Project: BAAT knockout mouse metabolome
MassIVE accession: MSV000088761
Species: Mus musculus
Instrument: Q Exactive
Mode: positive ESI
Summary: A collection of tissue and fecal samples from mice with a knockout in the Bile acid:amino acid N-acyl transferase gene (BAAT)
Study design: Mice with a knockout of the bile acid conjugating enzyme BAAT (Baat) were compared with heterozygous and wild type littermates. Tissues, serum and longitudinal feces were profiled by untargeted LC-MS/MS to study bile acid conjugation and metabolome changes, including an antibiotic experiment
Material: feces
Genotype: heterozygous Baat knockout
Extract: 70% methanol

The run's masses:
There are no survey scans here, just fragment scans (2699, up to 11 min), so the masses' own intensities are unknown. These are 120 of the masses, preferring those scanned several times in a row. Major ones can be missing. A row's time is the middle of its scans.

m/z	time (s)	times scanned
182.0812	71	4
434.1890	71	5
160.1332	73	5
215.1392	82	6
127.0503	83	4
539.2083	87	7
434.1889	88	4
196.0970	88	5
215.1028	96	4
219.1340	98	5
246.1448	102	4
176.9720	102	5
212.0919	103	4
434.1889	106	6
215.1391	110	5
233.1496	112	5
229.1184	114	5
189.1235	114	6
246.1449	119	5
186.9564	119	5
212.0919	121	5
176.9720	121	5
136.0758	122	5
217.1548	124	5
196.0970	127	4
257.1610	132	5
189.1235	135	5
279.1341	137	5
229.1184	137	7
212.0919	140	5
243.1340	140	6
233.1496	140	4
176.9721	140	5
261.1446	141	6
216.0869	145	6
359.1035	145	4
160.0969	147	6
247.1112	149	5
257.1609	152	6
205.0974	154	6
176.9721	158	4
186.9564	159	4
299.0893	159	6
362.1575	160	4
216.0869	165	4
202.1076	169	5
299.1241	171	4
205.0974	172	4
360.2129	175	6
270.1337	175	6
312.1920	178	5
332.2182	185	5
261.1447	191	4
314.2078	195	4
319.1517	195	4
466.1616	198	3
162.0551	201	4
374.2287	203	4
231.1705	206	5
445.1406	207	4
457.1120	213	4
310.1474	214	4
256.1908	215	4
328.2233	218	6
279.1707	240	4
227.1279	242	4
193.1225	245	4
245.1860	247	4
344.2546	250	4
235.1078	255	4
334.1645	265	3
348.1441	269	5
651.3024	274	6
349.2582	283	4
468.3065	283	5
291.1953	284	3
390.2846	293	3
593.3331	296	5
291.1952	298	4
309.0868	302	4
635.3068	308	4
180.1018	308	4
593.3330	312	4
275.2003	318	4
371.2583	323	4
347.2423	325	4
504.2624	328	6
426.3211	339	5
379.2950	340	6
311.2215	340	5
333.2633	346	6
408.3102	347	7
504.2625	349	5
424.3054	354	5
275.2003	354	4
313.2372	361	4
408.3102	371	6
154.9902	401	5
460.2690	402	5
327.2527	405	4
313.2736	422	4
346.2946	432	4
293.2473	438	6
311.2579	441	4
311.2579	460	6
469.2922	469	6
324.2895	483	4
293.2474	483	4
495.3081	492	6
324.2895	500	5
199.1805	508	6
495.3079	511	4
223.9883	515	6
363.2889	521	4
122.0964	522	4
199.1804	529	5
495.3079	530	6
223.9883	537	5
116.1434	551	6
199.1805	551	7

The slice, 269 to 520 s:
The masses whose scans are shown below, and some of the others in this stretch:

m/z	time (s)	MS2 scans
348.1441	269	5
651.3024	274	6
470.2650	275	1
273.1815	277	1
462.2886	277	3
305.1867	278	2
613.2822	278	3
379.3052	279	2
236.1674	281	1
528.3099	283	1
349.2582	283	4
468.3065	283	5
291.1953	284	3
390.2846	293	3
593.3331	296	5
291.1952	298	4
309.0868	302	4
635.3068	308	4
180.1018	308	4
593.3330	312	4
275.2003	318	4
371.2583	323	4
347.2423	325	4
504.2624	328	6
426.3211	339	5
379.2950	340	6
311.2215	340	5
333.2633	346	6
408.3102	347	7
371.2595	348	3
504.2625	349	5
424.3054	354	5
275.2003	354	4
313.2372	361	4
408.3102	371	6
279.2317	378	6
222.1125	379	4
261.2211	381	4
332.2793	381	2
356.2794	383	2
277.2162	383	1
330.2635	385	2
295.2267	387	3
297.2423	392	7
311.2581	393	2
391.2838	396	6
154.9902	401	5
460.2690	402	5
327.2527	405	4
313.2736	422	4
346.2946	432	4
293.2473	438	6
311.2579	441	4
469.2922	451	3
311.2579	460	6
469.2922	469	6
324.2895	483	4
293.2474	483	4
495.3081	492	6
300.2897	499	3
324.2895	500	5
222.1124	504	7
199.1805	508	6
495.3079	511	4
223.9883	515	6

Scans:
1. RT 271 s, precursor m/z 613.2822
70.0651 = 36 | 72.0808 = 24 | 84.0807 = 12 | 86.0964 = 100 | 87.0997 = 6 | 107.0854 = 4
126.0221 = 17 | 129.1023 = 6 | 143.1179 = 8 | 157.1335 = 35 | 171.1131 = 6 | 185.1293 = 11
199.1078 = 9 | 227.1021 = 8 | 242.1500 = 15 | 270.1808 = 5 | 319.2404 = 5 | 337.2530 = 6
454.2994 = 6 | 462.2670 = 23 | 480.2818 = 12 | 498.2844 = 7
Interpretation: Tentatively 3-Sulfocholyltaurine, CC(CCC(=O)NCCS(=O)(=O)O)C1CCC2C3C(O)CC4CC(OS(=O)(=O)O)CCC4(C)C3CC(O)C12C or a related isomer (C26H45NO10S2, [M+NH4]+). Class: Steroids and steroid derivatives. This scan alone may not settle the call.
Annotated peaks:
- 70.0651 C4H8N+
- 72.0808 C4H10N+
- 84.0807 C5H10N+
- 86.0964 C5H12N+
- 107.0854 C8H11+
- 126.0221 C2H8NO3S+
- 129.1023 C6H13N2O+
- 143.1179 C7H15N2O+
- 157.1335 C8H17N2O+
- 171.1131 C8H15N2O2+
- 185.1293 C9H17N2O2+
- 199.1078 C9H15N2O3+
- 227.1021 C10H15N2O4+
- 319.2404 C16H35N2O2S+
Candidates for C26H45NO10S2 [M+NH4]+, with the chance of each:
- 3-Sulfocholyltaurine, CC(CCC(=O)NCCS(=O)(=O)O)C1CCC2C3C(O)CC4CC(OS(=O)(=O)O)CCC4(C)C3CC(O)C12C 13%
- CC(CCC(=O)NCCS(=O)(=O)O)C1CCC2C3C(OS(=O)(=O)O)CC4CC(O)CCC4(C)C3CC(O)C12C 6%
- CC(CCC(=O)NCCS(=O)(=O)O)C1CCC2C3C(OS(=O)(=O)O)C(O)C4CC(O)CCC4(C)C3CCC12C 4%
- something else 77%

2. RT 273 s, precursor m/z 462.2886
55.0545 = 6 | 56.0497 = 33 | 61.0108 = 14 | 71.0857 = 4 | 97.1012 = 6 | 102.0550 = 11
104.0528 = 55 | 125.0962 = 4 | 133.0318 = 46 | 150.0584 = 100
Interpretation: Ion formula probably C23H44NO6S+.
Annotated peaks:
- 55.0545 C4H7+
- 56.0497 C3H6N+
- 61.0108 C2H5S+
- 71.0857 C5H11+
- 97.1012 C7H13+
- 102.0550 C4H8NO2+
- 104.0528 C4H10NS+
- 125.0962 C8H13O+
- 133.0318 C5H9O2S+
- 150.0584 C5H12NO2S+

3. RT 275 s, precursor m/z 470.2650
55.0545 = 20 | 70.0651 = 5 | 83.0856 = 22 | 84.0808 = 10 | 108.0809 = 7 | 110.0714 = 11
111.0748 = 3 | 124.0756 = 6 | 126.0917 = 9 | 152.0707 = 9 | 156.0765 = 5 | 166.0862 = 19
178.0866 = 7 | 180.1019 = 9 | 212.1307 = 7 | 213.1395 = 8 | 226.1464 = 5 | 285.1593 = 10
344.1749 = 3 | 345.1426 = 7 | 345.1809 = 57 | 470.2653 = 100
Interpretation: By mass alone: 156.0765 C6H10N3O2+, 152.0707 C8H10NO2+, 126.0917 C7H12NO+, 124.0756 C7H10NO+, 110.0714 C5H8N3+, 108.0809 C7H10N+, 84.0808 C5H10N+, 83.0856 C6H11+, 70.0651 C4H8N+, 55.0545 C4H7+. Commonly read as 110.0714 (histidine immonium), 84.0808 (lysine or pipecolate immonium), though other structures fit. Candidate ion formulas, none certain: C26H36N3O5+, score 0.46.

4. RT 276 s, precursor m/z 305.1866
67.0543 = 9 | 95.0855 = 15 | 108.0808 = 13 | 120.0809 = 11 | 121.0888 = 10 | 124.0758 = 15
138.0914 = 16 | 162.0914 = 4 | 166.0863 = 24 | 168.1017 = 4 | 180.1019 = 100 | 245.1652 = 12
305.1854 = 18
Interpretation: Ion formula probably C17H25N2O3+. This scan alone may not settle the call.
Annotated peaks:
- 67.0543 C5H7+
- 95.0855 C7H11+
- 108.0808 C7H10N+ (C10H15NO3 lost)
- 120.0809 C8H10N+ (C9H15NO3 lost)
- 124.0758 C7H10NO+ (C10H15NO2 lost)
- 138.0914 C8H12NO+ (C9H13NO2 lost)
- 162.0914 C10H12NO+ (C7H13NO2 lost)
- 166.0863 C9H12NO2+ (C8H13NO lost)
- 168.1017 C9H14NO2+ (C8H11NO lost)
- 180.1019 C10H14NO2+ (C7H11NO lost)
- 245.1652 C15H21N2O+ (C2H4O2 lost)
- 305.1854 C17H25N2O3+ precursor

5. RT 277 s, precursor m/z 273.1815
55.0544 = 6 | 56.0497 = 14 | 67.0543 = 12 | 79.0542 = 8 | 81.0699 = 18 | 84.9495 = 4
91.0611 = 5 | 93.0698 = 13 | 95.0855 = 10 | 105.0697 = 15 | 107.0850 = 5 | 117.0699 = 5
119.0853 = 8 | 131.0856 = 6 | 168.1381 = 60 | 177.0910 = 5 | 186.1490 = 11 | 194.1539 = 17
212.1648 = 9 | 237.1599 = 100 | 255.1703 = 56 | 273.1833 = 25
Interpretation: Neutral losses: H2O to 255.1703, 2 H2O to 237.1599. Candidate ion formulas, none certain: C13H25N2O4+, score 0.82. If right, neutral C13H24N2O4, [M+H]+. Assuming C13H25N2O4+: peaks explained: 255.1703 C13H23N2O3+, 237.1599 C13H21N2O2+, 212.1648 C12H22NO2+, 194.1539 C12H20NO+, 186.1490 C10H20NO2+, 177.0910 C11H13O2+, 168.1381 C10H18NO+, 131.0856 C10H11+, 119.0853 C9H11+, 117.0699 C9H9+, 107.0850 C8H11+, 105.0697 C8H9+, 95.0855 C7H11+, 93.0698 C7H9+, 81.0699 C6H9+, 79.0542 C6H7+, 67.0543 C5H7+, 56.0497 C3H6N+, 55.0544 C4H7+. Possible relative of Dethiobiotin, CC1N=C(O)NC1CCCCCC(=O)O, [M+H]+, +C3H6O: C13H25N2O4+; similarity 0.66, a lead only.

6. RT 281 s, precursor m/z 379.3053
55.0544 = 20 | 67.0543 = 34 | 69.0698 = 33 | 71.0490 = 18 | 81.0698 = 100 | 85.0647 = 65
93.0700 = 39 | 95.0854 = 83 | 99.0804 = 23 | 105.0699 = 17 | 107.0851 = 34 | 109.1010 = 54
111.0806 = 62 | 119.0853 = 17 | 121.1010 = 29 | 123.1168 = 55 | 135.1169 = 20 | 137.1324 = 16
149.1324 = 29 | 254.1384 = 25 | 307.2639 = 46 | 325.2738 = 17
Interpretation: Neutral losses: 3 H2O to 325.2738. By mass alone: 149.1324 C11H17+, 137.1324 C10H17+, 135.1169 C10H15+, 123.1168 C9H15+, 121.1010 C9H13+, 119.0853 C9H11+, 111.0806 C7H11O+, 109.1010 C8H13+, 107.0851 C8H11+, 105.0699 C8H9+, 99.0804 C6H11O+, 95.0854 C7H11+, 93.0700 C7H9+, 85.0647 C5H9O+, 81.0698 C6H9+, 71.0490 C4H7O+, 69.0698 C5H9+, 67.0543 C5H7+, 55.0544 C4H7+.

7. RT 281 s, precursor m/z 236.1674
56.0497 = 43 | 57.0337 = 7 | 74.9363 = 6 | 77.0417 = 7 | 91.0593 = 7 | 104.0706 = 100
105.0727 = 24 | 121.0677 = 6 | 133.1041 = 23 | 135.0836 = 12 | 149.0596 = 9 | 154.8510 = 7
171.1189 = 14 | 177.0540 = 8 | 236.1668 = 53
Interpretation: Candidate ion formulas, none certain: C11H26NO2S+, score 0.70. If right, neutral C11H25NO2S, [M+H]+. Assuming C11H26NO2S+: fragments: 135.0836 C6H15OS+, 133.1041 C7H17S+, 121.0677 C5H13OS+, 104.0706 C4H10NO2+, 77.0417 C3H9S+, 57.0337 C3H5O+, 56.0497 C3H6N+.

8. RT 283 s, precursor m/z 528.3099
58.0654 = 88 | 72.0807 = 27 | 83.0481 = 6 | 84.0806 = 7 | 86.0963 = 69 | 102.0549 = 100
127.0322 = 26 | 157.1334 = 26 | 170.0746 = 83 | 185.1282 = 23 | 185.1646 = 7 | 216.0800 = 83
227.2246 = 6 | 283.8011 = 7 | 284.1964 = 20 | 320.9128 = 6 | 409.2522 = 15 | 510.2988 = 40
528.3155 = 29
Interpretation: Neutral losses: H2O to 510.2988. Candidate ion formulas, none certain: C26H46N3O6S+, score 0.82. If right, neutral C26H45N3O6S, [M+H]+. Assuming C26H46N3O6S+: fragment formulas: 510.2988 C26H44N3O5S+, 409.2522 C22H37N2O3S+, 284.1964 C14H26N3O3+, 185.1646 C10H21N2O+, 185.1282 C9H17N2O2+, 170.0746 C7H12N3S+, 157.1334 C8H17N2O+, 127.0322 C5H7N2S+, 102.0549 C4H8NO2+, 86.0963 C5H12N+, 84.0806 C5H10N+, 72.0807 C4H10N+, 58.0654 C3H8N+.

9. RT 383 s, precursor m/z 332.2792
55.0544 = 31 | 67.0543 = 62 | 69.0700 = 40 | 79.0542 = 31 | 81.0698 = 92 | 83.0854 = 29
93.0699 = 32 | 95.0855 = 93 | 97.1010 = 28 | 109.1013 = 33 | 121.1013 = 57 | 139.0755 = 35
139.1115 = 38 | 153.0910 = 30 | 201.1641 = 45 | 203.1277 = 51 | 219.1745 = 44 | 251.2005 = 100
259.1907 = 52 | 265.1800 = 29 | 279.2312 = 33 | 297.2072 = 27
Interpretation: Ion formula probably C18H38NO4+.
Annotated peaks:
- 55.0544 C4H7+
- 67.0543 C5H7+
- 69.0700 C5H9+
- 79.0542 C6H7+
- 81.0698 C6H9+
- 83.0854 C6H11+
- 93.0699 C7H9+
- 95.0855 C7H11+
- 97.1010 C7H13+
- 109.1013 C8H13+
- 121.1013 C9H13+
- 139.0755 C8H11O2+
- 139.1115 C9H15O+
- 153.0910 C9H13O2+
- 201.1641 C15H21+
- 203.1277 C10H19O4+ (C8H19N lost)
- 219.1745 C15H23O+
- 251.2005 C16H27O2+
- 259.1907 C14H27O4+ (C4H11N lost)
- 279.2312 C18H31O2+ (2 H2O + NH3 lost)

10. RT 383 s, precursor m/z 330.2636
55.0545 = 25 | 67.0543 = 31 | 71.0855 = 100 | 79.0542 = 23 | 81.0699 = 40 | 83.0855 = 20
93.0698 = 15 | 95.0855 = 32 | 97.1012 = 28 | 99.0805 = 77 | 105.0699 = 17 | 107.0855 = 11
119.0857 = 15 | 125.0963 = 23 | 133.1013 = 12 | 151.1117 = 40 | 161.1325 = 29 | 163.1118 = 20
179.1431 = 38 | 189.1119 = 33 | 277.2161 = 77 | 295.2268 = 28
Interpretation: Composition C18H36NO4+; not identified further.
Annotated peaks:
- 55.0545 C4H7+
- 67.0543 C5H7+
- 71.0855 C5H11+
- 79.0542 C6H7+
- 81.0699 C6H9+
- 83.0855 C6H11+
- 93.0698 C7H9+
- 95.0855 C7H11+
- 97.1012 C7H13+
- 99.0805 C6H11O+
- 105.0699 C8H9+
- 107.0855 C8H11+
- 119.0857 C9H11+
- 125.0963 C8H13O+
- 133.1013 C10H13+
- 151.1117 C10H15O+
- 161.1325 C12H17+
- 163.1118 C11H15O+
- 179.1431 C12H19O+
- 189.1119 C9H17O4+ (C9H19N lost)
- 277.2161 C18H29O2+ (2 H2O + NH3 lost)
- 295.2268 C18H31O3+ (H2O + NH3 lost)

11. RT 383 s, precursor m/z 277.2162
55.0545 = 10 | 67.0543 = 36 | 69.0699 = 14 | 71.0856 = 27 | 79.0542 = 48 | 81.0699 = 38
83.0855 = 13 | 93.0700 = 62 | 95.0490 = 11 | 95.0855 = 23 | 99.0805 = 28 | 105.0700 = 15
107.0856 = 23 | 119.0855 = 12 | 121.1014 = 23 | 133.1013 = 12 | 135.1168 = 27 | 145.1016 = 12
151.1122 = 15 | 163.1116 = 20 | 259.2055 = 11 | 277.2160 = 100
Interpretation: Composition C18H29O2+; not identified further.
Annotated peaks:
- 55.0545 C4H7+
- 67.0543 C5H7+
- 69.0699 C5H9+
- 71.0856 C5H11+
- 79.0542 C6H7+ (C12H22O2 lost)
- 81.0699 C6H9+ (C12H20O2 lost)
- 83.0855 C6H11+ (C12H18O2 lost)
- 93.0700 C7H9+ (C11H20O2 lost)
- 95.0490 C6H7O+ (C12H22O lost)
- 95.0855 C7H11+ (C11H18O2 lost)
- 99.0805 C6H11O+ (C12H18O lost)
- 105.0700 C8H9+ (C10H20O2 lost)
- 107.0856 C8H11+ (C10H18O2 lost)
- 119.0855 C9H11+ (C9H18O2 lost)
- 121.1014 C9H13+ (C9H16O2 lost)
- 133.1013 C10H13+ (C8H16O2 lost)
- 135.1168 C10H15+ (C8H14O2 lost)
- 145.1016 C11H13+ (C7H16O2 lost)
- 151.1122 C10H15O+ (C8H14O lost)
- 163.1116 C11H15O+ (C7H14O lost)
- 259.2055 C18H27O+ (H2O lost)
- 277.2160 C18H29O2+ precursor

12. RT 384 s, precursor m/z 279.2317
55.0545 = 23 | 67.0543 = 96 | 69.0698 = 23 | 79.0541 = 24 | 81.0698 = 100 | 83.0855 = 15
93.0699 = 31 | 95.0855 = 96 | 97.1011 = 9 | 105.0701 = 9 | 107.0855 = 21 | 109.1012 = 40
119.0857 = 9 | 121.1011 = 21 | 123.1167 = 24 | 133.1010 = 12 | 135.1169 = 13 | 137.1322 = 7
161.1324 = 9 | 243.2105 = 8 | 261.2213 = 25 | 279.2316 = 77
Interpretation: Composition C18H31O2+; not identified further. Class: Fatty Acyls.
Annotated peaks:
- 55.0545 C4H7+
- 67.0543 C5H7+
- 69.0698 C5H9+
- 79.0541 C6H7+
- 81.0698 C6H9+ (C12H22O2 lost)
- 83.0855 C6H11+ (C12H20O2 lost)
- 93.0699 C7H9+ (C11H22O2 lost)
- 95.0855 C7H11+ (C11H20O2 lost)
- 97.1011 C7H13+ (C11H18O2 lost)
- 105.0701 C8H9+ (C10H22O2 lost)
- 107.0855 C8H11+ (C10H20O2 lost)
- 109.1012 C8H13+ (C10H18O2 lost)
- 119.0857 C9H11+ (C9H20O2 lost)
- 121.1011 C9H13+ (C9H18O2 lost)
- 123.1167 C9H15+ (C9H16O2 lost)
- 133.1010 C10H13+ (C8H18O2 lost)
- 135.1169 C10H15+ (C8H16O2 lost)
- 137.1322 C10H17+ (C8H14O2 lost)
- 161.1324 C12H17+ (C6H14O2 lost)
- 243.2105 C18H27+ (2 H2O lost)
- 261.2213 C18H29O+ (H2O lost)
- 279.2316 C18H31O2+ precursor

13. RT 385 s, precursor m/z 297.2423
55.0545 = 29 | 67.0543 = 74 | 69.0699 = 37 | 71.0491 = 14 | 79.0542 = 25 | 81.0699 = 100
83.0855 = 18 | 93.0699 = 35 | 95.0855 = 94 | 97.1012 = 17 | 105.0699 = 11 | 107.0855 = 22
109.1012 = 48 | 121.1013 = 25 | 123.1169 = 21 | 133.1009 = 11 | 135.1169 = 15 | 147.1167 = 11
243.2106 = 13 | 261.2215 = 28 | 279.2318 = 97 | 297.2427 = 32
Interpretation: Composition C18H33O3+; not identified further.
Annotated peaks:
- 55.0545 C4H7+
- 67.0543 C5H7+
- 69.0699 C5H9+
- 71.0491 C4H7O+
- 79.0542 C6H7+
- 81.0699 C6H9+
- 83.0855 C6H11+
- 93.0699 C7H9+
- 95.0855 C7H11+
- 97.1012 C7H13+
- 105.0699 C8H9+
- 107.0855 C8H11+ (C10H22O3 lost)
- 109.1012 C8H13+ (C10H20O3 lost)
- 121.1013 C9H13+ (C9H20O3 lost)
- 123.1169 C9H15+ (C9H18O3 lost)
- 133.1009 C10H13+
- 135.1169 C10H15+ (C8H18O3 lost)
- 147.1167 C11H15+
- 243.2106 C18H27+ (3 H2O lost)
- 261.2215 C18H29O+ (2 H2O lost)
- 279.2318 C18H31O2+ (H2O lost)
- 297.2427 C18H33O3+ precursor

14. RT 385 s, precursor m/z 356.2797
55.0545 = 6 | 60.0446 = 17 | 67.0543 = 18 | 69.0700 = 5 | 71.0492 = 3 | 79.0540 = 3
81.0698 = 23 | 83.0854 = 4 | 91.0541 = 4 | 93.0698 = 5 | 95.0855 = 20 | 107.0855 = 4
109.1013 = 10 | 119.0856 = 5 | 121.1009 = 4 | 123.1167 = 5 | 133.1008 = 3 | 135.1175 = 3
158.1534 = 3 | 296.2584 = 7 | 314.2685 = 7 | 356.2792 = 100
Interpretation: Composition C20H38NO4+; not identified further.
Annotated peaks:
- 55.0545 C4H7+
- 60.0446 C2H6NO+
- 67.0543 C5H7+
- 69.0700 C5H9+
- 71.0492 C4H7O+
- 79.0540 C6H7+
- 81.0698 C6H9+
- 83.0854 C6H11+
- 91.0541 C7H7+
- 93.0698 C7H9+
- 95.0855 C7H11+
- 107.0855 C8H11+
- 109.1013 C8H13+
- 119.0856 C9H11+
- 121.1009 C9H13+
- 123.1167 C9H15+
- 133.1008 C10H13+
- 135.1175 C10H15+
- 158.1534 C9H20NO+ (C11H18O3 lost)
- 296.2584 C18H34NO2+ (C2H4O2 lost)
- 314.2685 C18H36NO3+ (C2H2O lost)
- 356.2792 C20H38NO4+ precursor

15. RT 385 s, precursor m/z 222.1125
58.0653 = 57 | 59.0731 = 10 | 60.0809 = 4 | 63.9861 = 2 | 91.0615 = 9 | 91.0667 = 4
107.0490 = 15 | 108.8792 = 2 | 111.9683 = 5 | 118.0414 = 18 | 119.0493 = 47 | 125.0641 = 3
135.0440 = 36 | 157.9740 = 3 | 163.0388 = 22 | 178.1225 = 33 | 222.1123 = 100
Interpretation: Composition C12H16NO3+; not identified further.
Annotated peaks:
- 58.0653 C3H8N+ (C9H8O3 lost)
- 60.0809 C3H10N+ (C9H6O3 lost)
- 107.0490 C7H7O+ (C5H9NO2 lost)
- 118.0414 C8H6O+•
- 119.0493 C8H7O+ (C4H9NO2 lost)
- 135.0440 C8H7O2+ (C4H9NO lost)
- 163.0388 C9H7O3+ (C3H9N lost)
- 178.1225 C11H16NO+ (CO2 lost)
- 222.1123 C12H16NO3+ precursor

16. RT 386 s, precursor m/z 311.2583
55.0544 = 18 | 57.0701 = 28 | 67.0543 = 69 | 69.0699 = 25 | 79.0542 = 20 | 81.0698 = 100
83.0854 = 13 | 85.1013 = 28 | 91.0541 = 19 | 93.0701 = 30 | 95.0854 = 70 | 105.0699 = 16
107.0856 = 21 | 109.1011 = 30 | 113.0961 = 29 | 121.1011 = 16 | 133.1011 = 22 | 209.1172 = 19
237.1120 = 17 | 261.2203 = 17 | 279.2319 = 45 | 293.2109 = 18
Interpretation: Composition C19H35O3+; not identified further.
Annotated peaks:
- 55.0544 C4H7+
- 57.0701 C4H9+
- 67.0543 C5H7+
- 69.0699 C5H9+
- 79.0542 C6H7+
- 81.0698 C6H9+
- 83.0854 C6H11+
- 85.1013 C6H13+
- 91.0541 C7H7+
- 93.0701 C7H9+
- 95.0854 C7H11+
- 105.0699 C8H9+
- 107.0856 C8H11+
- 109.1011 C8H13+
- 113.0961 C7H13O+ (C12H22O2 lost)
- 121.1011 C9H13+ (C10H22O3 lost)
- 133.1011 C10H13+
- 261.2203 C18H29O+
- 279.2319 C18H31O2+ (CH4O lost)

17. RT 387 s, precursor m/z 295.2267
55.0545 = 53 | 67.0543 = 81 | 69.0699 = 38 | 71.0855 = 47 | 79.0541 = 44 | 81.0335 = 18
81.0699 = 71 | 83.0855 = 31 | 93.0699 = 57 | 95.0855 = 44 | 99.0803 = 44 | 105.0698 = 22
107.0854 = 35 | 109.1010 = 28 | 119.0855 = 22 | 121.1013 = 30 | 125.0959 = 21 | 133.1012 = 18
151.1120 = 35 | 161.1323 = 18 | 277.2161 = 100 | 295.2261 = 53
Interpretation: Composition C18H31O3+; not identified further.
Annotated peaks:
- 55.0545 C4H7+
- 67.0543 C5H7+
- 69.0699 C5H9+
- 71.0855 C5H11+
- 79.0541 C6H7+
- 81.0335 C5H5O+
- 81.0699 C6H9+
- 83.0855 C6H11+
- 93.0699 C7H9+
- 95.0855 C7H11+
- 99.0803 C6H11O+ (C12H20O2 lost)
- 105.0698 C8H9+ (C10H22O3 lost)
- 107.0854 C8H11+ (C10H20O3 lost)
- 109.1010 C8H13+ (C10H18O3 lost)
- 119.0855 C9H11+ (C9H20O3 lost)
- 121.1013 C9H13+ (C9H18O3 lost)
- 125.0959 C8H13O+ (C10H18O2 lost)
- 133.1012 C10H13+ (C8H18O3 lost)
- 151.1120 C10H15O+ (C8H16O2 lost)
- 161.1323 C12H17+ (C6H14O3 lost)
- 277.2161 C18H29O2+ (H2O lost)
- 295.2261 C18H31O3+ precursor

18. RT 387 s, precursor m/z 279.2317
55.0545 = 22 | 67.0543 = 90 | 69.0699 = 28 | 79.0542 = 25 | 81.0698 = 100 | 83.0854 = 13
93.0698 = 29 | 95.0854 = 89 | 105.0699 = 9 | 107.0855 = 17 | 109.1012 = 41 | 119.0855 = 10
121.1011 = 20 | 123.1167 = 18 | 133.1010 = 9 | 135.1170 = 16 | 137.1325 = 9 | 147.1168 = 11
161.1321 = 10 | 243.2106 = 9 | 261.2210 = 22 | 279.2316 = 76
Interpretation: Composition C18H31O2+; not identified further.
Annotated peaks:
- 55.0545 C4H7+
- 67.0543 C5H7+
- 69.0699 C5H9+
- 79.0542 C6H7+
- 81.0698 C6H9+ (C12H22O2 lost)
- 83.0854 C6H11+ (C12H20O2 lost)
- 93.0698 C7H9+ (C11H22O2 lost)
- 95.0854 C7H11+ (C11H20O2 lost)
- 105.0699 C8H9+ (C10H22O2 lost)
- 107.0855 C8H11+ (C10H20O2 lost)
- 109.1012 C8H13+ (C10H18O2 lost)
- 119.0855 C9H11+ (C9H20O2 lost)
- 121.1011 C9H13+ (C9H18O2 lost)
- 123.1167 C9H15+ (C9H16O2 lost)
- 133.1010 C10H13+ (C8H18O2 lost)
- 135.1170 C10H15+ (C8H16O2 lost)
- 137.1325 C10H17+ (C8H14O2 lost)
- 147.1168 C11H15+ (C7H16O2 lost)
- 161.1321 C12H17+ (C6H14O2 lost)
- 243.2106 C18H27+ (2 H2O lost)
- 261.2210 C18H29O+ (H2O lost)
- 279.2316 C18H31O2+ precursor

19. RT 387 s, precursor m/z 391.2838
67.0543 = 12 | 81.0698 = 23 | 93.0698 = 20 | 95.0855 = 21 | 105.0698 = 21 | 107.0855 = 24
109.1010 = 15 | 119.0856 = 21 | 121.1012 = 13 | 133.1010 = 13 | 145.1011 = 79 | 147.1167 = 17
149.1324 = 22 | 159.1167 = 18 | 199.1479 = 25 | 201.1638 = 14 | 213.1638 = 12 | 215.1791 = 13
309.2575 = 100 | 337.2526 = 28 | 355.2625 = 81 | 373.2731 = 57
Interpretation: [M+H]+, C24H38O4, CC(CCC(=O)O)C1CCC2C3CCC4CC(O)CCC4(C)C3CC(=O)C12C, 12-Ketolithocholic acid [level 2]. Compound class: Lipids and lipid-like molecules > Steroids and steroid derivatives.
Annotated peaks:
- 81.0698 C6H9+
- 93.0698 C7H9+
- 95.0855 C7H11+
- 105.0698 C8H9+
- 107.0855 C8H11+
- 109.1010 C8H13+
- 119.0856 C9H11+
- 121.1012 C9H13+
- 133.1010 C10H13+
- 145.1011 C11H13+
- 147.1167 C11H15+
- 149.1324 C11H17+
- 159.1167 C12H15+
- 199.1479 C15H19+ (C9H20O4 lost)
- 201.1638 C15H21+ (C9H18O4 lost)
- 213.1638 C16H21+ (C8H18O4 lost)
- 215.1791 C16H23+ (C8H16O4 lost)
- 309.2575 C23H33+
- 337.2526 C24H33O+ (3 H2O lost)
- 355.2625 C24H35O2+ (2 H2O lost)
- 373.2731 C24H37O3+ (H2O lost)

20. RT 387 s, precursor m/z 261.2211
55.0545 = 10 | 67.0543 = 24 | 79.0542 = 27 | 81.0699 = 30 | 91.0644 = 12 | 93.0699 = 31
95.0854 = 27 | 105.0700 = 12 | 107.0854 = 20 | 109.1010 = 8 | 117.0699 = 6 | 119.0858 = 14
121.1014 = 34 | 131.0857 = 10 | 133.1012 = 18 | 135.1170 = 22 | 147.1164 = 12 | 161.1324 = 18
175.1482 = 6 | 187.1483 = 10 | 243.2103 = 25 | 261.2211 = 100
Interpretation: Composition C18H29O+; not identified further.
Annotated peaks:
- 55.0545 C4H7+
- 67.0543 C5H7+ (C13H22O lost)
- 79.0542 C6H7+ (C12H22O lost)
- 81.0699 C6H9+ (C12H20O lost)
- 93.0699 C7H9+ (C11H20O lost)
- 95.0854 C7H11+ (C11H18O lost)
- 105.0700 C8H9+ (C10H20O lost)
- 107.0854 C8H11+ (C10H18O lost)
- 109.1010 C8H13+ (C10H16O lost)
- 117.0699 C9H9+ (C9H20O lost)
- 119.0858 C9H11+ (C9H18O lost)
- 121.1014 C9H13+ (C9H16O lost)
- 131.0857 C10H11+ (C8H18O lost)
- 133.1012 C10H13+ (C8H16O lost)
- 135.1170 C10H15+ (C8H14O lost)
- 147.1164 C11H15+ (C7H14O lost)
- 161.1324 C12H17+ (C6H12O lost)
- 175.1482 C13H19+ (C5H10O lost)
- 187.1483 C14H19+ (C4H10O lost)
- 243.2103 C18H27+ (H2O lost)
- 261.2211 C18H29O+ precursor

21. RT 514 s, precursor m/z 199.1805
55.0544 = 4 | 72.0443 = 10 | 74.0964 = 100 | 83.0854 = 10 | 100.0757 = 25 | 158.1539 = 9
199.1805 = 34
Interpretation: Ion C11H23N2O+, likely [M+H]+ of C11H22N2O; structure open. Class: Organic carbonic acids and derivatives.
Annotated peaks:
- 55.0544 C4H7+ (C7H16N2O lost)
- 72.0443 C3H6NO+ (C8H17N lost)
- 74.0964 C4H12N+ (C7H11NO lost)
- 83.0854 C6H11+ (C5H12N2O lost)
- 100.0757 C5H10NO+ (C6H13N lost)
- 158.1539 C9H20NO+ (C2H3N lost)
- 199.1805 C11H23N2O+ precursor
Candidates for C11H22N2O [M+H]+, with the chance of each:
- 3-cyclohexyl-1,1-diethylurea, CCN(CC)C(=O)NC1CCCCC1 20%
- something else 80%

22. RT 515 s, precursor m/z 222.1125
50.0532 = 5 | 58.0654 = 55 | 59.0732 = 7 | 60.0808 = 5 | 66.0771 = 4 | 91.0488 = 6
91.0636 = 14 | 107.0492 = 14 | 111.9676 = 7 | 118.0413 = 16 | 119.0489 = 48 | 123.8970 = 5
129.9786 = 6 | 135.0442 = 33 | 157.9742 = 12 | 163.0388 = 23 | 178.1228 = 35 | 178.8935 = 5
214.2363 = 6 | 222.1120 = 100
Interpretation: Composition C12H16NO3+; not identified further.
Annotated peaks:
- 58.0654 C3H8N+ (C9H8O3 lost)
- 60.0808 C3H10N+ (C9H6O3 lost)
- 107.0492 C7H7O+ (C5H9NO2 lost)
- 118.0413 C8H6O+•
- 119.0489 C8H7O+ (C4H9NO2 lost)
- 135.0442 C8H7O2+ (C4H9NO lost)
- 163.0388 C9H7O3+ (C3H9N lost)
- 178.1228 C11H16NO+ (CO2 lost)
- 222.1120 C12H16NO3+ precursor

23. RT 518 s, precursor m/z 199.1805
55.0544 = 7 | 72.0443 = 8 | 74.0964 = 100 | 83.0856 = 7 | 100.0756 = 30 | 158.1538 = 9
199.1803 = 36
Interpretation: Ion C11H23N2O+, likely [M+H]+ of C11H22N2O; structure open. Class: Organic carbonic acids and derivatives.
Annotated peaks:
- 55.0544 C4H7+ (C7H16N2O lost)
- 72.0443 C3H6NO+ (C8H17N lost)
- 74.0964 C4H12N+ (C7H11NO lost)
- 83.0856 C6H11+ (C5H12N2O lost)
- 100.0756 C5H10NO+ (C6H13N lost)
- 158.1538 C9H20NO+ (C2H3N lost)
- 199.1803 C11H23N2O+ precursor
Candidates for C11H22N2O [M+H]+, with the chance of each:
- 3-cyclohexyl-1,1-diethylurea, CCN(CC)C(=O)NC1CCCCC1 20%
- something else 80%

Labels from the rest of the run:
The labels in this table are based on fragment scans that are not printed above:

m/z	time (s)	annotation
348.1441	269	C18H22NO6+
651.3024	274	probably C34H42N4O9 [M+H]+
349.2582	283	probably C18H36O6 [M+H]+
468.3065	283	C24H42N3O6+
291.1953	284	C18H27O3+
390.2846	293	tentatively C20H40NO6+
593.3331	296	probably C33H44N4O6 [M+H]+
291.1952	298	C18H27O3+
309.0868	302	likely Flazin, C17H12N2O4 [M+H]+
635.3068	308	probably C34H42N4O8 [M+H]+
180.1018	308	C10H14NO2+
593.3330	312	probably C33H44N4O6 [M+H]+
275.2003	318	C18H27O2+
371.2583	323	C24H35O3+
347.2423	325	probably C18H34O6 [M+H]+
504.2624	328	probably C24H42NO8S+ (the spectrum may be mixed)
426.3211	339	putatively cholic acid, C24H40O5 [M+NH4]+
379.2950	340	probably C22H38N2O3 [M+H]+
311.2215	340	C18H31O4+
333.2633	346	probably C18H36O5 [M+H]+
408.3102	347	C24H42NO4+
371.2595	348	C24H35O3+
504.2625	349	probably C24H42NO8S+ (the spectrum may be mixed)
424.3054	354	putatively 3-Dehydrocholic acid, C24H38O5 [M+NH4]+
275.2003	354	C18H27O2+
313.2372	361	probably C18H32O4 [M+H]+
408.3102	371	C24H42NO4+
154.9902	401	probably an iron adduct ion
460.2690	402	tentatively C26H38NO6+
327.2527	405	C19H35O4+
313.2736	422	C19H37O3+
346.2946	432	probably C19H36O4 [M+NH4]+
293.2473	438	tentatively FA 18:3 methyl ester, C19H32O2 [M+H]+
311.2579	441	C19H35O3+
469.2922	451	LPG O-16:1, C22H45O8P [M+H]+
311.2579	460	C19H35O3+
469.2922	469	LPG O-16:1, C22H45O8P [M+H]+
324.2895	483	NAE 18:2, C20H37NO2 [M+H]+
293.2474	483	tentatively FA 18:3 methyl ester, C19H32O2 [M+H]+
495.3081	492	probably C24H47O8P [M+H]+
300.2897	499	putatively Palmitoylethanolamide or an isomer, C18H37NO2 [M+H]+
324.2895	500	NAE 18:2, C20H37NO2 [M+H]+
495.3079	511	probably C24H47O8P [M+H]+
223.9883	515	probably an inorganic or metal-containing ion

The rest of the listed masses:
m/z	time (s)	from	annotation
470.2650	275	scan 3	unlabelled
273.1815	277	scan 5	unlabelled
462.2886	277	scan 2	tentatively C23H44NO6S+
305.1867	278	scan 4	tentatively C17H25N2O3+
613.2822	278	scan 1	tentatively 3-Sulfocholyltaurine or an isomer, C26H45NO10S2 [M+NH4]+
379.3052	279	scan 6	unlabelled
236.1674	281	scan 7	unlabelled
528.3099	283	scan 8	unlabelled
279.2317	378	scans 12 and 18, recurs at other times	C18H31O2+ (perhaps background, or a peak's tail)
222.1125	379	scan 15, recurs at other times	C12H16NO3+ (perhaps background, or a peak's tail)
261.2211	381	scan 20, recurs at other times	C18H29O+ (perhaps background, or a peak's tail)
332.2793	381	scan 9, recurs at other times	tentatively C18H38NO4+ (perhaps background, or a peak's tail)
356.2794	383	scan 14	C20H38NO4+
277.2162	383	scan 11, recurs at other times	C18H29O2+ (perhaps background, or a peak's tail)
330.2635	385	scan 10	C18H36NO4+
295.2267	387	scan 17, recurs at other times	C18H31O3+ (perhaps background, or a peak's tail)
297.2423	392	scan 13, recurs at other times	C18H33O3+ (perhaps background, or a peak's tail)
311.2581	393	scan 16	C19H35O3+
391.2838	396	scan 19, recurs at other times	putatively 12-Ketolithocholic acid, C24H38O4 [M+H]+ (perhaps background, or a peak's tail)
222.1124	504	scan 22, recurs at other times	C12H16NO3+ (perhaps background, or a peak's tail)
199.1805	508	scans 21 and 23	probably C11H22N2O [M+H]+